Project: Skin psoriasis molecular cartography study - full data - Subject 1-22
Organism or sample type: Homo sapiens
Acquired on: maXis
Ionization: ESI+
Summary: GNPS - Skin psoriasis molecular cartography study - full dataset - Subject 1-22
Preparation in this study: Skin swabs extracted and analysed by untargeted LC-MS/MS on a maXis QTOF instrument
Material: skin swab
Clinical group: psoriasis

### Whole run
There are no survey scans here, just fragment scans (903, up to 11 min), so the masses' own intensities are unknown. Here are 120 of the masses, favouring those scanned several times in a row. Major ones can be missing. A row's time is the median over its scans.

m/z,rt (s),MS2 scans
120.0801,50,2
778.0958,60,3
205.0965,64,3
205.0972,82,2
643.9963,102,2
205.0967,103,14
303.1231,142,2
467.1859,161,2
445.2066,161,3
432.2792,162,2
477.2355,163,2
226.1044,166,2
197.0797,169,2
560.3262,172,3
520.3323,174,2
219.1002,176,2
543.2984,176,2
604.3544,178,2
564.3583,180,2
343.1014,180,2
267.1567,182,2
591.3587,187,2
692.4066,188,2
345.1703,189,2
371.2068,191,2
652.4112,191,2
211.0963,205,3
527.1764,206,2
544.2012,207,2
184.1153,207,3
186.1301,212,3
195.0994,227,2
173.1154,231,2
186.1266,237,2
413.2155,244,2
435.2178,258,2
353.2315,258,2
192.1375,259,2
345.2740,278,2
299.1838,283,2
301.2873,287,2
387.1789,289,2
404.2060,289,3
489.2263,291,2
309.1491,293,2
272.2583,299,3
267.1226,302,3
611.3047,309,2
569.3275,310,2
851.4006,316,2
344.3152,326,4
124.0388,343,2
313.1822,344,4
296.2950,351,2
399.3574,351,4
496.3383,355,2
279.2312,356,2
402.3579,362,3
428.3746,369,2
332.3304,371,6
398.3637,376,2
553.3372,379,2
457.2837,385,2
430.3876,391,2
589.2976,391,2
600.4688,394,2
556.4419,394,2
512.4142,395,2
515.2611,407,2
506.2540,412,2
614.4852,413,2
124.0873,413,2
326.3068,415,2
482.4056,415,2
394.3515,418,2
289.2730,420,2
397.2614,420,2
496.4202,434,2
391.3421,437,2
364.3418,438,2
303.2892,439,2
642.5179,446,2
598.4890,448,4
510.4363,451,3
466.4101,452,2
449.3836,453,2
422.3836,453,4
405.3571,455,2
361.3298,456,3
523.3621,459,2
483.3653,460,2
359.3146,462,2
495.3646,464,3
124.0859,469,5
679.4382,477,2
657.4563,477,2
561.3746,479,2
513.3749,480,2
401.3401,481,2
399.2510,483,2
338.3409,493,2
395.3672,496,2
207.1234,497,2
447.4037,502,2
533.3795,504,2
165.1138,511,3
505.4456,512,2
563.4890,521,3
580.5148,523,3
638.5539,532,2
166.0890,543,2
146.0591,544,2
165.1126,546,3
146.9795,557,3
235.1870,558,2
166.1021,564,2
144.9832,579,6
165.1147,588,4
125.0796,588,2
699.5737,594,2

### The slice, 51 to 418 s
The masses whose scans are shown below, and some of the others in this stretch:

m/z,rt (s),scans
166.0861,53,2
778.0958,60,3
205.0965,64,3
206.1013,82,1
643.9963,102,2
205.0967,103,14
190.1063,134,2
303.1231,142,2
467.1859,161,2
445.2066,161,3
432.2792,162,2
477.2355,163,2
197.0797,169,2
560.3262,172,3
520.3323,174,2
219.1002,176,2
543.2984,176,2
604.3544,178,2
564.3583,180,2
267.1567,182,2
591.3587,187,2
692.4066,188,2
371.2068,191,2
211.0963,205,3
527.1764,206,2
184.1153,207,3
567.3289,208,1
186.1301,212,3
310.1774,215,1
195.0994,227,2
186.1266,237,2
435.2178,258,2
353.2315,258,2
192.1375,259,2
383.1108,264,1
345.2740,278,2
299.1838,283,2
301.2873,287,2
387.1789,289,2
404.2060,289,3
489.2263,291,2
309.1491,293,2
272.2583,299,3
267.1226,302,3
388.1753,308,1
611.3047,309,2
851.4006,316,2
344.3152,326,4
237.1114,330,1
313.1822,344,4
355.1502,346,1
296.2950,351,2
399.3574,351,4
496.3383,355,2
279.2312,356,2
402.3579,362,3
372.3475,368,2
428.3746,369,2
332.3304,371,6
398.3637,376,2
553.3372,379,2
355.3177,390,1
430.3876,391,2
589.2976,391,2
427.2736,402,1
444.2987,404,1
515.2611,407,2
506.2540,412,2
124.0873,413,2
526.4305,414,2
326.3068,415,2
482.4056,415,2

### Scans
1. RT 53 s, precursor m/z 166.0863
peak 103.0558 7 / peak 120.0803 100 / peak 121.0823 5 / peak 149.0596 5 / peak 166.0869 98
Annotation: [M+H]+ of C9H11NO2: Phenylalanine, NC(Cc1ccccc1)C(=O)O.
Ranked candidates for C9H11NO2 [M+H]+: Phenylalanine, NC(Cc1ccccc1)C(=O)O 0.93 | something else 0.07
Peak formulas, by exact mass: 166.0869 C9H12NO2+ (precursor) | 149.0596 C9H9O2+ loss of NH3 | 120.0803 C8H10N+ phenylalanine immonium

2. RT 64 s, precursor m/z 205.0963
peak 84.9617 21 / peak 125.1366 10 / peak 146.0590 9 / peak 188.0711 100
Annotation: Ion C11H13N2O2+, likely [M+H]+ of C11H12N2O2; structure open.
Peak formulas, by exact mass: 188.0711 C11H10NO2+ loss of NH3 | 146.0590 C9H8NO+ loss of C2H5NO

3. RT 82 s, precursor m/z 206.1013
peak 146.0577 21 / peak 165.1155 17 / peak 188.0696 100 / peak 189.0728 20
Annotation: Tentatively Tryptophan, NC(Cc1c[nH]c2ccccc12)C(=O)O or a related isomer (C11H12N2O2, [M+H]+). The selected precursor is its M+1 isotope peak.

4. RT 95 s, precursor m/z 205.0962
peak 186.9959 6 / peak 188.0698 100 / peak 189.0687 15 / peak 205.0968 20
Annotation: Putatively Tryptophan (C11H12N2O2, [M+H]+): c1cccc2[nH]cc(CC(N)C(=O)O)c12.
Peak formulas, by exact mass: 205.0968 C11H13N2O2+ (precursor) | 188.0698 C11H10NO2+ loss of NH3

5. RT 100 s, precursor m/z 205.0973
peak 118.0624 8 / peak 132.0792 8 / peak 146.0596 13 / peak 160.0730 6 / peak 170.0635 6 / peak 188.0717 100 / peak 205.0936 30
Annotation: [M+H]+ of Tryptophan (C11H12N2O2); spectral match. NC(Cc1c[nH]c2ccccc12)C(=O)O Alternative with the same formula: O=C(O)CNCc1c[nH]c2ccccc12.
Peak formulas, by exact mass: 188.0717 C11H10NO2+ loss of NH3 | 146.0596 C9H8NO+ loss of C2H5NO

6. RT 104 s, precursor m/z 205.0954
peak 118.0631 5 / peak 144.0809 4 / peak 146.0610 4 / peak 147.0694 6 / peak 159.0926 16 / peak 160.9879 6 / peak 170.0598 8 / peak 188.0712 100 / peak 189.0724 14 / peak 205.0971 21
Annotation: Level 3: C11H12N2O2 | [M+H]+ | Tryptophan or isomer | NC(Cc1c[nH]c2ccccc12)C(=O)O Could also be O=C(O)CNCc1c[nH]c2ccccc12.
Peak formulas, by exact mass: 205.0971 C11H13N2O2+ (precursor) | 188.0712 C11H10NO2+ loss of NH3 | 170.0598 C11H8NO+ loss of H2O + NH3 | 159.0926 C10H11N2+ loss of CH2O2 | 146.0610 C9H8NO+ loss of C2H5NO | 144.0809 C10H10N+ loss of CH3NO2

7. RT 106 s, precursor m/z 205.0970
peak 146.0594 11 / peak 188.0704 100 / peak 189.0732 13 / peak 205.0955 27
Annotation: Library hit: Tryptophan; C11H12N2O2; [M+H]+; NC(Cc1c[nH]c2ccccc12)C(=O)O. The isomer O=C(O)CNCc1c[nH]c2ccccc12 fits about as well.
Peak formulas, by exact mass: 205.0955 C11H13N2O2+ (precursor) | 188.0704 C11H10NO2+ loss of NH3 | 146.0594 C9H8NO+ loss of C2H5NO

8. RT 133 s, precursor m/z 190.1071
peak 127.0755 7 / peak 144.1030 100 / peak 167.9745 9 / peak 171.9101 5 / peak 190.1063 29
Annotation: Ion formula C8H16NO4+; adduct and structure open.
Peak formulas, by exact mass: 190.1063 C8H16NO4+ (precursor) | 144.1030 C7H14NO2+ loss of CH2O2 | 127.0755 C7H11O2+ loss of CH5NO2

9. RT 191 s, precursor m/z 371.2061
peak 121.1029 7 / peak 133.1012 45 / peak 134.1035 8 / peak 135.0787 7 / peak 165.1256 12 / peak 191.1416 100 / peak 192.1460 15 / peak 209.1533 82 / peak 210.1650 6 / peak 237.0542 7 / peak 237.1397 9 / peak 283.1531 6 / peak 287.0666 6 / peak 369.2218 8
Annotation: Ion formula C19H31O7+; adduct and structure open.
Peak formulas, by exact mass: 283.1531 C15H23O5+ loss of C4H8O2 | 209.1533 C13H21O2+ | 191.1416 C13H19O+ | 133.1012 C10H13+

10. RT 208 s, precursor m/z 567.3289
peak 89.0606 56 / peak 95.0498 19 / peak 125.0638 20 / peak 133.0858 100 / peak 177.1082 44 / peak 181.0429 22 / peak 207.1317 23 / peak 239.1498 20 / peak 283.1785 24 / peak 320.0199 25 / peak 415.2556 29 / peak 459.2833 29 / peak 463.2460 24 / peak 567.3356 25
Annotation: Small ions: 95.0498 C6H7O+, 89.0606 C4H9O2+. No confident formula. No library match.

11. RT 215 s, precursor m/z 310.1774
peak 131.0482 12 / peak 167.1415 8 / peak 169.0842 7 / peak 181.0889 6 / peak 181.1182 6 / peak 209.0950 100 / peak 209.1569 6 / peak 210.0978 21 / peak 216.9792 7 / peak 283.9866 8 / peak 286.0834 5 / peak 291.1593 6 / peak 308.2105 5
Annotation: Best ion formula, uncertain: C20H24NO2+. This scan alone may not settle the call.
Peak formulas, by exact mass: 209.0950 C15H13O+ | 131.0482 C9H7O+

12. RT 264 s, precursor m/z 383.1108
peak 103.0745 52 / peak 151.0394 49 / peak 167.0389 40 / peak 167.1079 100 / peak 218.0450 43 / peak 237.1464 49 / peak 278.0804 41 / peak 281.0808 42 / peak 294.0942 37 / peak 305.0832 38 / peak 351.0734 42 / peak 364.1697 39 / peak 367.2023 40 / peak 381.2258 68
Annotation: No confident formula. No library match.

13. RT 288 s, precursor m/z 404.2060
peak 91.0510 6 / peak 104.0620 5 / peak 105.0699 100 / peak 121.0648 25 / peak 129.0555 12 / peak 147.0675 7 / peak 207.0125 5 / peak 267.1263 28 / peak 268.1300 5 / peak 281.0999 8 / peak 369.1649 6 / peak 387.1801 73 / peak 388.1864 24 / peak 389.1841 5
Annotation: Ion formula C22H30NO6+; adduct and structure open.
Peak formulas, by exact mass: 387.1801 C22H27O6+ loss of NH3 | 281.0999 C14H17O6+ | 267.1263 C17H17NO2+• | 129.0555 C6H9O3+ | 121.0648 C8H9O+ | 105.0699 C8H9+

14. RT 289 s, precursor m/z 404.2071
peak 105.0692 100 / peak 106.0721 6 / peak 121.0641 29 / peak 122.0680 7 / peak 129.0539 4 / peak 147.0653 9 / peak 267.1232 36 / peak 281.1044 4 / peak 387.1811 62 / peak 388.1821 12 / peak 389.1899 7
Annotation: Ion C22H30NO6+, likely [M+NH4]+ of C22H26O6; structure open.
Ranked candidates for C22H26O6 [M+NH4]+: Cc1ccc(C2OC3COC(c4ccc(C)cc4)OC3C(C(O)CO)O2)cc1 0.47 | Cc1cccc(C2OC3COC(c4cccc(C)c4)OC3C(C(O)CO)O2)c1 0.06 | Cc1ccccc1C1OC2COC(c3ccccc3C)OC2C(C(O)CO)O1 0.05 | Cc1ccc(C2OCC(C3OC(c4ccc(C)cc4)OC3C(O)CO)O2)cc1 0.04 | something else 0.38
Peak formulas, by exact mass: 387.1811 C22H27O6+ loss of NH3 | 267.1232 C14H19O5+ | 147.0653 C6H11O4+ | 129.0539 C6H9O3+ | 121.0641 C8H9O+ | 105.0692 C8H9+

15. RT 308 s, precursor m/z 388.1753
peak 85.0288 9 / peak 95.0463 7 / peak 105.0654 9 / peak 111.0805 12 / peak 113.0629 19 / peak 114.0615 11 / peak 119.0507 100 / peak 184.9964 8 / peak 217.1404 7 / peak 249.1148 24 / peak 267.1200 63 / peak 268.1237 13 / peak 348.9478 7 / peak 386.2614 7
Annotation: Best ion formula, uncertain: C21H26NO6+. Much of the strong signal is not assigned to this ion.

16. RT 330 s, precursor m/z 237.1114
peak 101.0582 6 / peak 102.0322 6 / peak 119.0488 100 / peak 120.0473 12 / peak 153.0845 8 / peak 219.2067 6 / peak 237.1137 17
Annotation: Ion formula C13H17O4+; adduct and structure open.
Peak formulas, by exact mass: 237.1137 C13H17O4+ (precursor) | 119.0488 C8H7O+

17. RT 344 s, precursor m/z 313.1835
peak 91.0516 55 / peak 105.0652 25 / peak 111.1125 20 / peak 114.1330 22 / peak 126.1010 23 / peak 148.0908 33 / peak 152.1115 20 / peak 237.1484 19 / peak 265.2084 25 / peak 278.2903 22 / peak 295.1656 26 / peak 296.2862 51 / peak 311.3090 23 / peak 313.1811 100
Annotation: Small ions: 105.0652 C3H9N2O2+. No confident formula. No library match.

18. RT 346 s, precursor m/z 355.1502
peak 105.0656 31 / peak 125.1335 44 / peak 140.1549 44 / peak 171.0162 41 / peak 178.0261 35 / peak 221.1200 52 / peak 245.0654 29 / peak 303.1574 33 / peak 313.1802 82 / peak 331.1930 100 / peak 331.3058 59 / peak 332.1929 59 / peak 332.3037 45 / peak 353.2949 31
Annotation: Small ions: 125.1335 C9H17+. No confident formula. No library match.

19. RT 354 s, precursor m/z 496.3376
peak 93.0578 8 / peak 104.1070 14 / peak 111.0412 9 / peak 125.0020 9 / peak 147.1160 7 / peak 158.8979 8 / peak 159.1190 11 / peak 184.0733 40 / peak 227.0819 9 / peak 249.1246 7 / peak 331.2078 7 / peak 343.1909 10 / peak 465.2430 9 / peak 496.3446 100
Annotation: Level 3: LPC 16:0 | C24H50NO7P | [M+H]+. The spectrum gives chain length, not branching or attachment site.
Peak formulas, by exact mass: 496.3446 C24H51NO7P+ (precursor) | 249.1246 C11H22O4P+ | 227.0819 C11H16O3P+ | 184.0733 C5H15NO4P+ | 147.1160 C11H15+ | 104.1070 C5H14NO+ | 93.0578 C6H7N+•

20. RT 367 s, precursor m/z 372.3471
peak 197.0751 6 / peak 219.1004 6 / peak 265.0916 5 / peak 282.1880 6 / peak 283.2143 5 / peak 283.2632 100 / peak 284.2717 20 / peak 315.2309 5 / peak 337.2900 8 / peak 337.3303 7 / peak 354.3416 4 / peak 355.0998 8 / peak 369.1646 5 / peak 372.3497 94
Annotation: Ion formula C22H46NO3+; adduct and structure open.
Peak formulas, by exact mass: 372.3497 C22H46NO3+ (precursor) | 283.2632 C18H35O2+ loss of C4H11NO

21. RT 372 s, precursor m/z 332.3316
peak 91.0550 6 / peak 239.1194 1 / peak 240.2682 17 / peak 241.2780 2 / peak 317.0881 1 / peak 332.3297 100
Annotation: [M]+ of C23H42N: Benzyl-dimethyl-tetradecylammonium, CCCCCCCCCCCCCC[N+](C)(C)Cc1ccccc1, or an isomer much like it.
Peak formulas, by exact mass: 332.3297 C23H42N+ (precursor) | 240.2682 C16H34N+ loss of C7H8 | 91.0550 C7H7+

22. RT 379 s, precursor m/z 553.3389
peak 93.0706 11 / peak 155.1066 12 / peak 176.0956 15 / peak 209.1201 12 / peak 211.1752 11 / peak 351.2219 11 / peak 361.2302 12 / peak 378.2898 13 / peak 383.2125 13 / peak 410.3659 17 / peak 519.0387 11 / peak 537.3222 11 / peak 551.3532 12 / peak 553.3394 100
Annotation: Small ions: 93.0706 C7H9+. No confident formula. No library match.

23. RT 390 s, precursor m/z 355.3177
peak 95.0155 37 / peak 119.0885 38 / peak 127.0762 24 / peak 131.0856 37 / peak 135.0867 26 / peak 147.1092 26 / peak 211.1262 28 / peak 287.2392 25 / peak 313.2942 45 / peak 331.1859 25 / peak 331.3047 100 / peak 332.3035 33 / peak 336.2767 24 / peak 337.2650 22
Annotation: Small ions: 131.0856 C10H11+, 127.0762 C7H11O2+. No confident formula. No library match.

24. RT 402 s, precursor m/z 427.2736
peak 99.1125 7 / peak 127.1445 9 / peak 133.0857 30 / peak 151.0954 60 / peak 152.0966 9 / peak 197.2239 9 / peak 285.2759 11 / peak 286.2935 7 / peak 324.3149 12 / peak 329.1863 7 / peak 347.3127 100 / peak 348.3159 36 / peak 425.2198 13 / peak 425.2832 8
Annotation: Tentatively 2-[2-(2-tetradecoxyethoxy)ethoxy]ethyl hydrogen sulfate, CCCCCCCCCCCCCCOCCOCCOCCOS(=O)(=O)O or a related isomer (C20H42O7S, [M+H]+). This scan alone may not settle the call.
Peak formulas, by exact mass: 347.3127 C20H43O4+ loss of SO3 | 151.0954 C6H15O4+ | 133.0857 C6H13O3+

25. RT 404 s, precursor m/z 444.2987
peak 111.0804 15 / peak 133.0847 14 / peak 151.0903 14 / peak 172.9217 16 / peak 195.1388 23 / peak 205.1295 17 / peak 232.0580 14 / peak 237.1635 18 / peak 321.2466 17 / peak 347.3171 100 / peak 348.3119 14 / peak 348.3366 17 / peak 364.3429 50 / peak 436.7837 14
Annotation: Elutes with scan 24, and together they fit one molecule, C20H42O7S, as [M+H]+ there and [M+NH4]+ here. The ion is then C20H46NO7S+.
Peak formulas, by exact mass: 348.3119 C19H42NO4+ loss of CH4O3S | 347.3171 C20H43O4+ loss of H3NO3S | 321.2466 C17H37O3S+ | 237.1635 C18H21+ | 195.1388 C12H19O2+ | 133.0847 C6H13O3+ | 111.0804 C7H11O+

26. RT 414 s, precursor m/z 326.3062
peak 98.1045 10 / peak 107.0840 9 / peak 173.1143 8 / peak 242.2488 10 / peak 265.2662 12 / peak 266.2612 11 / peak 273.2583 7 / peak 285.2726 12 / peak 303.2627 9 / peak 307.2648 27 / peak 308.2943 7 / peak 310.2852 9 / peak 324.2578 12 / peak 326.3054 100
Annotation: Best ion formula, uncertain: C20H40NO2+.

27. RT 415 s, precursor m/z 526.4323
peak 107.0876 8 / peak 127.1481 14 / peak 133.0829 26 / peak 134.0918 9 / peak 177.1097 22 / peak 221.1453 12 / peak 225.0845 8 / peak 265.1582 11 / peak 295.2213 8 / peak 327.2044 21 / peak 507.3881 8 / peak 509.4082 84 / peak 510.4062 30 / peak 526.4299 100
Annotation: Best ion formula, uncertain: C27H60NO8+. This scan alone may not settle the call.

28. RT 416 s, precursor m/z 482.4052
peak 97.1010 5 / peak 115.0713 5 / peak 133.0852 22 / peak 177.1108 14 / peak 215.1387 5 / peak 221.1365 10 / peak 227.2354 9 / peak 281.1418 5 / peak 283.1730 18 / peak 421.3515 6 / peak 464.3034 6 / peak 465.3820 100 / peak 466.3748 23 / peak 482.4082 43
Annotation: Best ion formula, uncertain: C25H56NO7+. This ion alone may not settle the call.

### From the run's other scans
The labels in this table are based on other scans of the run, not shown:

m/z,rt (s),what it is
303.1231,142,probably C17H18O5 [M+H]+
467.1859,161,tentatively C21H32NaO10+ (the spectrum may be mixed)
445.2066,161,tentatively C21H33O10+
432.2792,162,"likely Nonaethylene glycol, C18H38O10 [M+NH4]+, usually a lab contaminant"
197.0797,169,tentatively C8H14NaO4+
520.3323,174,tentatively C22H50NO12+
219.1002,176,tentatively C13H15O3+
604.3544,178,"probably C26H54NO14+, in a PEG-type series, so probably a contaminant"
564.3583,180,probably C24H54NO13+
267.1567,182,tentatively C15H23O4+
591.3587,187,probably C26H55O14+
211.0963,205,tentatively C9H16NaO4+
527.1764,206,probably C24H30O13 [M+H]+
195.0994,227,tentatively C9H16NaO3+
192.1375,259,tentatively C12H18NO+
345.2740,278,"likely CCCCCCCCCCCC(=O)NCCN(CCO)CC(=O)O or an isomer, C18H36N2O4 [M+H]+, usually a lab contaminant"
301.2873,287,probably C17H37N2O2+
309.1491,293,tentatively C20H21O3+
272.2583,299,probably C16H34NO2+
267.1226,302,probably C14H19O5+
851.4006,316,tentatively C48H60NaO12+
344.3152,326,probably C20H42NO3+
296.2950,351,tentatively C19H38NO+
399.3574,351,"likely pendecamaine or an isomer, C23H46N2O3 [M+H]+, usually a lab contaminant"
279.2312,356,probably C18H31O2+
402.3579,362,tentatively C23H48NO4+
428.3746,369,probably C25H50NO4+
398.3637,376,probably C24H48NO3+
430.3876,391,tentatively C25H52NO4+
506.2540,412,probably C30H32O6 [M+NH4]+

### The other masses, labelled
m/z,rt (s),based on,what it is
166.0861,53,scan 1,"Phenylalanine, C9H11NO2 [M+H]+"
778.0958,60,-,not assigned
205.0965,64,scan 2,probably C11H12N2O2 [M+H]+
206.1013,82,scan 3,perhaps an isotope peak of C11H13N2O2+
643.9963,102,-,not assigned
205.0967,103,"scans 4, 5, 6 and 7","putatively Tryptophan, C11H12N2O2 [M+H]+"
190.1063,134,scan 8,C8H16NO4+
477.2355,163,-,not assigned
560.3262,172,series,"likely a PEG-type polymer or detergent, in a series with steps of C2H4O"
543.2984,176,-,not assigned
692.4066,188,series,"likely a PEG-type polymer or detergent, in a series with steps of C2H4O"
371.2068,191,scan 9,C19H31O7+
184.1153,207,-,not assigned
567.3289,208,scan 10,not assigned
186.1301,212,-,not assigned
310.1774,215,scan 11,tentatively C20H24NO2+
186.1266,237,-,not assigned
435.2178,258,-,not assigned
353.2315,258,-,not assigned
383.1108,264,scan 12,not assigned
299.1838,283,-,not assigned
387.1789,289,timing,probably [M+H]+ of the molecule that gives 404.2060 (C22H26O6)
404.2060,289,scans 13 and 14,probably C22H26O6 [M+NH4]+
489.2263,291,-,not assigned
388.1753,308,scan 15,tentatively C21H26NO6+ (the spectrum may be mixed)
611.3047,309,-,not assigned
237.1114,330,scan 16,C13H17O4+
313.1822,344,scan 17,not assigned
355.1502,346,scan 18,not assigned
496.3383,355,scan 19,"LPC 16:0, C24H50NO7P [M+H]+"
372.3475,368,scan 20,C22H46NO3+
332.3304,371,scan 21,"Benzyl-dimethyl-tetradecylammonium or an isomer, C23H42N [M]+, usually a lab contaminant"
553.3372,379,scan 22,not assigned
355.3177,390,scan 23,not assigned
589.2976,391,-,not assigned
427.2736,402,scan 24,"tentatively 2-[2-(2-tetradecoxyethoxy)ethoxy]ethyl hydrogen sulfate or an isomer, C20H42O7S [M+H]+, usually a lab contaminant"
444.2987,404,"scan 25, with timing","probably [M+NH4]+ of the molecule that gives 427.2736 (C20H42O7S), usually a lab contaminant"
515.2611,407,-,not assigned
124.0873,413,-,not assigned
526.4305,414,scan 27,tentatively C27H60NO8+
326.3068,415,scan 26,tentatively C20H40NO2+
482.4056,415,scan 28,tentatively C25H56NO7+

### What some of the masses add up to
- At 289 s, 2 masses probably come from one molecule, C22H26O6: 404.2060 [M+NH4]+ and 387.1789 [M+H]+.
- At 402 s, 2 masses probably come from one molecule, tentatively 2-[2-(2-tetradecoxyethoxy)ethoxy]ethyl hydrogen sulfate or an isomer (C20H42O7S), usually a lab contaminant: 427.2736 [M+H]+ and 444.2987 [M+NH4]+.